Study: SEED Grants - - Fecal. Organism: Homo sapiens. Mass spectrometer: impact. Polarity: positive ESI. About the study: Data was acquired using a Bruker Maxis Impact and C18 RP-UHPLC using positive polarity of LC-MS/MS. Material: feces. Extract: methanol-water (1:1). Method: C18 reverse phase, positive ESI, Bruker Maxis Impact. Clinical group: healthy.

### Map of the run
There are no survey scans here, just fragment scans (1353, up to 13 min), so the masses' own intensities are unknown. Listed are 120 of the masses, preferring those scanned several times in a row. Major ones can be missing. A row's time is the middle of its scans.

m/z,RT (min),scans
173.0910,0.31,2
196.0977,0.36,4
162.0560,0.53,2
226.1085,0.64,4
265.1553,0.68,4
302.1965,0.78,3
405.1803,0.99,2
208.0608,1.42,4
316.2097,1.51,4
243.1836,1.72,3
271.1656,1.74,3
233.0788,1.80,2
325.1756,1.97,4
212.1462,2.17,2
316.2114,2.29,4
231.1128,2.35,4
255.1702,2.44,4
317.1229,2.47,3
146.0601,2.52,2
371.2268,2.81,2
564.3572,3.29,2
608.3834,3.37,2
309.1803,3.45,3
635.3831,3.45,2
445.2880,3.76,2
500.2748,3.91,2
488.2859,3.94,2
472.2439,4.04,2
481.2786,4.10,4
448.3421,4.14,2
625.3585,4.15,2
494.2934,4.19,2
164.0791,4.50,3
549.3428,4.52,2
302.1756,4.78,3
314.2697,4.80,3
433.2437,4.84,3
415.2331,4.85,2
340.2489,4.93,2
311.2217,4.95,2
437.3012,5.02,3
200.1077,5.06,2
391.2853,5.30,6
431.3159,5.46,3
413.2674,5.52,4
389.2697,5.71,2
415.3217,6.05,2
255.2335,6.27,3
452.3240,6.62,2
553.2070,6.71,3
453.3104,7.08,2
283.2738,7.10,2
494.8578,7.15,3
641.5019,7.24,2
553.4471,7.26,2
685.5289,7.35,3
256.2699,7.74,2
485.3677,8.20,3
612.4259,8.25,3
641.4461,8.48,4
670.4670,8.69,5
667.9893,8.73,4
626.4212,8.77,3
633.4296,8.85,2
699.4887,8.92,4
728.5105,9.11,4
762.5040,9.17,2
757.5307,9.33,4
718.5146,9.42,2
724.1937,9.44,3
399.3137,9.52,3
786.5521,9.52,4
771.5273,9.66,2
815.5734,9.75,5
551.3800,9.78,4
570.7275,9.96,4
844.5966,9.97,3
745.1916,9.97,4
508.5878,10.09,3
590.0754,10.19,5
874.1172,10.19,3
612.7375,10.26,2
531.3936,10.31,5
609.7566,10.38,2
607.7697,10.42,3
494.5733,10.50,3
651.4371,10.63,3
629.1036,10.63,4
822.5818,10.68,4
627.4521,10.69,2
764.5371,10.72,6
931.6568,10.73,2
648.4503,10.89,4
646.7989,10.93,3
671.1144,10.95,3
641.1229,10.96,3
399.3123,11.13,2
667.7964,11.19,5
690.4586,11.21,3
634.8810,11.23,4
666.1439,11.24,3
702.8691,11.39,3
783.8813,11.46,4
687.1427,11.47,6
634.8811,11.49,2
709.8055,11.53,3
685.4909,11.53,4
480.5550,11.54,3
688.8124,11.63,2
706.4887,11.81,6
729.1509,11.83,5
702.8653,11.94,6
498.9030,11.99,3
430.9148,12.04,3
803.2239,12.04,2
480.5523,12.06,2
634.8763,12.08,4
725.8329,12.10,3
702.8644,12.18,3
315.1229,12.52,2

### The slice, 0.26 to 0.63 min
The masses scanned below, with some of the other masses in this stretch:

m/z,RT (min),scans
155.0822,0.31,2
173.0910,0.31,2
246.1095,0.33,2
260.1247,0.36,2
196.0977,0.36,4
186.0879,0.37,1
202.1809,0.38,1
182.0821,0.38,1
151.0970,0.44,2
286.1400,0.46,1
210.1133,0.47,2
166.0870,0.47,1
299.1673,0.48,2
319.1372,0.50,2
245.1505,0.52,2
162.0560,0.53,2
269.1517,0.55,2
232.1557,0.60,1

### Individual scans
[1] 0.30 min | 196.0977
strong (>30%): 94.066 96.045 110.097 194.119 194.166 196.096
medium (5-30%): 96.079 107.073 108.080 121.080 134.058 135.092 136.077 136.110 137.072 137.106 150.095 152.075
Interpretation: Assigned ions: 136.077 C8H10NO+, 110.097 C7H12N+, 108.080 C7H10N+, 96.079 C6H10N+, 96.045 C5H6NO+, 94.066 C6H8N+. Ion formula probably C10H14NO3+.

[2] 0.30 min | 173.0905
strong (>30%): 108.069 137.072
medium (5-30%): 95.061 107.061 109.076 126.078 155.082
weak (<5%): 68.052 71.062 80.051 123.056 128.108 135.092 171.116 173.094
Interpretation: Fragments: 155.082 C7H11N2O2+, 137.072 C7H9N2O+, 109.076 C6H9N2+, 95.061 C5H7N2+. Ion formula probably C7H13N2O3+.

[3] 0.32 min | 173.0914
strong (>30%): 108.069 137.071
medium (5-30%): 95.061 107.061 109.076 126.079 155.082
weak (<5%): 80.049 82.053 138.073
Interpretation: Ion formula probably C7H13N2O3+.

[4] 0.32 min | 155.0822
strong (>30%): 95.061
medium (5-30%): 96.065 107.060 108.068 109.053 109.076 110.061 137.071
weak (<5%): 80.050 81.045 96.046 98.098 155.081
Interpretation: Assigned product ions: 137.071 C7H9N2O+, 110.061 C6H8NO+, 109.076 C6H9N2+, 107.060 C6H7N2+, 95.061 C5H7N2+. C7H11N2O2+; most likely C7H10N2O2 as [M+H]+. No structure assigned.
Candidates for C7H10N2O2 [M+H]+, with the chance of each:
  3-(3-methylimidazol-4-yl)propanoic acid, Cn1cncc1CCC(=O)O: 15%
  something else: 85%

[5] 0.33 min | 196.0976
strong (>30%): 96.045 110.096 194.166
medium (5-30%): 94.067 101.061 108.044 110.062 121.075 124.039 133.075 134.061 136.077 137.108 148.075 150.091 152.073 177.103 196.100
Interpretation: Ion formula probably C10H14NO3+.

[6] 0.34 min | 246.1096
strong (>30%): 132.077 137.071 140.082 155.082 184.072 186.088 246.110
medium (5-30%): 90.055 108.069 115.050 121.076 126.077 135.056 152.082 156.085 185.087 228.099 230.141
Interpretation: Tentative formulas, best first: C9H16N3O5+ 0.54. The first would be C9H15N3O5 as [M+H]+. Neutral losses: H2O to 228.099, C2H4O2 to 186.088. Fragments with one fitting formula: 90.055 C3H8NO2+.

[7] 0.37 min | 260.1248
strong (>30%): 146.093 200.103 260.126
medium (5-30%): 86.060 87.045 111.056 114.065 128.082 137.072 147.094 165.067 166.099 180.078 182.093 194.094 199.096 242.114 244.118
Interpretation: Composition C10H18N3O5+; not identified further.

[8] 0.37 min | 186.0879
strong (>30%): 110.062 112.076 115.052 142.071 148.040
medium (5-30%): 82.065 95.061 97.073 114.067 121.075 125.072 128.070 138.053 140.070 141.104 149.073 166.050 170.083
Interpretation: Ion formula probably C7H12N3O3+. This spectrum alone may not be enough to confirm it.

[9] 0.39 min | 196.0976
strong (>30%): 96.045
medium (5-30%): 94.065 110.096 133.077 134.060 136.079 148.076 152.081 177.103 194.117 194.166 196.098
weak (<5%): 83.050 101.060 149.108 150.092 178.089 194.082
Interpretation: Composition C10H14NO3+; not identified further.

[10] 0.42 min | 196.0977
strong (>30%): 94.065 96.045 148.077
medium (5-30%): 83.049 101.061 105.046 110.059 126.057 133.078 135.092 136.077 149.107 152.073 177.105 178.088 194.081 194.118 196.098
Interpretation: Peaks explained: 148.077 C9H10NO+, 136.077 C8H10NO+, 126.057 C6H8NO2+, 101.061 C5H9O2+, 96.045 C5H6NO+, 94.065 C6H8N+. C10H14NO3+; most likely C10H13NO3 as [M+H]+. No structure assigned.

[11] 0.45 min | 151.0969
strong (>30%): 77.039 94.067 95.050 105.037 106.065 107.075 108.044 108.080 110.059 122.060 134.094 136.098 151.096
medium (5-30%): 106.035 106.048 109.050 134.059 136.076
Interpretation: Composition C6H15O4+; not identified further. A better scan would help confirm this.

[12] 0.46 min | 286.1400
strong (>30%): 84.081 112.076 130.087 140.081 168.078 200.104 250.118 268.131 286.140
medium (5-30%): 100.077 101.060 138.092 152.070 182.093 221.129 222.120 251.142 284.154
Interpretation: Tentative formulas, best first: C12H20N3O5+ 0.78; C10H25NO6P+ 0.12. The first would be C12H19N3O5 as [M+H]+. Neutral losses: H2O to 268.131, 2 H2O to 250.118, C6H10O4 to 140.081. Fragments with one fitting formula: 84.081 C5H10N+.

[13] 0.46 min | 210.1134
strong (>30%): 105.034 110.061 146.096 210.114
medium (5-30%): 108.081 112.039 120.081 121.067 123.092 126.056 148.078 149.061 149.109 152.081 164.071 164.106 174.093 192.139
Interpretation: Assigned product ions: 110.061 C6H8NO+, 105.034 C7H5O+. C11H16NO3+; most likely C11H15NO3 as [M+H]+. No structure assigned.
Candidates for C11H15NO3 [M+H]+, with the chance of each:
  p-Lactophenetide, CCOc1ccc(NC(=O)C(C)O)cc1: 19%
  N,N-bis(2-hydroxyethyl)benzamide, O=C(c1ccccc1)N(CCO)CCO: 5%
  7,7-dimethyl-2-oxo-1,8-dioxaspiro[4.5]decane-4-carbonitrile, CC1(C)CC2(CCO1)OC(=O)CC2C#N: 4%
  something else: 72%

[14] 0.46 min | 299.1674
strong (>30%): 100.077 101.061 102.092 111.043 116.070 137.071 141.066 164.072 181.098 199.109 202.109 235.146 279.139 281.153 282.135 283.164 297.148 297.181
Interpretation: Fragments with one fitting formula: 116.070 C5H10NO2+, 100.077 C5H10NO+.

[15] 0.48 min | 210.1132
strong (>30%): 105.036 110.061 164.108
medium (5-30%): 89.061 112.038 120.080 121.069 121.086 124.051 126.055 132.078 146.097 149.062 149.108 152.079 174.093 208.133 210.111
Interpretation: Peaks explained: 164.108 C10H14NO+, 110.061 C6H8NO+. C11H16NO3+; most likely C11H15NO3 as [M+H]+. No structure assigned.
Candidates for C11H15NO3 [M+H]+, with the chance of each:
  p-Lactophenetide, CCOc1ccc(NC(=O)C(C)O)cc1: 35%
  Tetrahydroindol 1, CC1c2c(c(C=O)cn2C)C(O)CC1O: 8%
  something else: 57%

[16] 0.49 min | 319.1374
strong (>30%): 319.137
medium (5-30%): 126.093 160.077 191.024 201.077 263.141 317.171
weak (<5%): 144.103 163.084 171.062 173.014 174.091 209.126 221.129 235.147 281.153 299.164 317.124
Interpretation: Unknown.

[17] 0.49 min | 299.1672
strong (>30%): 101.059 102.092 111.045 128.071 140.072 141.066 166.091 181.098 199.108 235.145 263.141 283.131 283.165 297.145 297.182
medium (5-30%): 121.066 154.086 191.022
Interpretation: Not annotated.

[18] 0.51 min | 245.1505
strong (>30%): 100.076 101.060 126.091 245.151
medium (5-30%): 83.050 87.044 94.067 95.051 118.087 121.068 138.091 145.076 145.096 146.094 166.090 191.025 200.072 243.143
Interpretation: Ion formula probably C11H21N2O4+. A better scan would help confirm this.

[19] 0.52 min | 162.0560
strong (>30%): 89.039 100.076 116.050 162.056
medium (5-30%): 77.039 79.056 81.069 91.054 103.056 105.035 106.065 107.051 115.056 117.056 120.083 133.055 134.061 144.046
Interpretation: C9H8NO2+; most likely C9H7NO2 as [M+H]+. No structure assigned.
Candidates for C9H7NO2 [M+H]+, with the chance of each:
  Quinoline-4,8-diol, Oc1ccnc2c(O)cccc12: 9%
  Jineol, Oc1cnc2c(O)cccc2c1: 6%
  something else: 85%

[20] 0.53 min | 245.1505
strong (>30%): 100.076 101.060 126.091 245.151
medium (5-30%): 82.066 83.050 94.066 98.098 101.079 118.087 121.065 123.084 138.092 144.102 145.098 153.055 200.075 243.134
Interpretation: Ion formula probably C11H21N2O4+. A better scan would help confirm this.

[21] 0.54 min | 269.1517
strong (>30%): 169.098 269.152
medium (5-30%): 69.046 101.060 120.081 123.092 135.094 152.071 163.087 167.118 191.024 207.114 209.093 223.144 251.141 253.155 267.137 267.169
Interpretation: Neutral losses: H2O to 251.141, C6H10O4 to 123.092. Fragments with one fitting formula: 123.092 C7H11N2+, 69.046 C3H5N2+.

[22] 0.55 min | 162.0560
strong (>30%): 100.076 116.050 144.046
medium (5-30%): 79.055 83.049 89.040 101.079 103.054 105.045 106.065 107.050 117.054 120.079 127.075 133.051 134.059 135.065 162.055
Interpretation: C9H8NO2+; most likely C9H7NO2 as [M+H]+. No structure assigned.
Candidates for C9H7NO2 [M+H]+, with the chance of each:
  Jineol, Oc1cnc2c(O)cccc2c1: 11%
  Quinoline-4,8-diol, Oc1ccnc2c(O)cccc12: 5%
  2,8-Quinolinediol, O=c1ccc2cccc(O)c2[nH]1: 4%
  something else: 80%

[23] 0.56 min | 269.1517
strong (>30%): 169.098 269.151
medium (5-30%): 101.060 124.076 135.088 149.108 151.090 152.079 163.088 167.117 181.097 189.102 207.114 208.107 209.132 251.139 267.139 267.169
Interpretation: Neutral losses: C2H4O2 to 209.132.

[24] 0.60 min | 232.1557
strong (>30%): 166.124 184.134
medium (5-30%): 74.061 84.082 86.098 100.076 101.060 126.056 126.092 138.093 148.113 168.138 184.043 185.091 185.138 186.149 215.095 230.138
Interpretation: Assigned product ions: 184.134 C10H18NO2+, 166.124 C10H16NO+, 126.056 C6H8NO2+, 86.098 C5H12N+. Ion formula probably C11H22NO4+.

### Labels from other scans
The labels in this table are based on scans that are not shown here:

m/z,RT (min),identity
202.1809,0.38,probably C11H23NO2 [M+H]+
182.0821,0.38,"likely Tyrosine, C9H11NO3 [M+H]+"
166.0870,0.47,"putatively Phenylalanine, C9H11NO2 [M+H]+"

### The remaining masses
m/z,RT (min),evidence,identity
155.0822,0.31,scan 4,probably C7H10N2O2 [M+H]+
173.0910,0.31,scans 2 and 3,tentatively C7H13N2O3+
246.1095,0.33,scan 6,not assigned
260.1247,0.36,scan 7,C10H18N3O5+
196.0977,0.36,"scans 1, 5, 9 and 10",probably C10H13NO3 [M+H]+
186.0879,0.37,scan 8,tentatively C7H12N3O3+
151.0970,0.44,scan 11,probably C6H15O4+
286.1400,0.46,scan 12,not assigned
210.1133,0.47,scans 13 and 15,probably C11H15NO3 [M+H]+
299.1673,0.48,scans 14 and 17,not assigned
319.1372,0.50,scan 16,not assigned
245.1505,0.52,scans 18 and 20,tentatively C11H21N2O4+
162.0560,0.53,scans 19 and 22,probably C9H7NO2 [M+H]+
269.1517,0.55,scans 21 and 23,not assigned
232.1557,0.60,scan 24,tentatively C11H22NO4+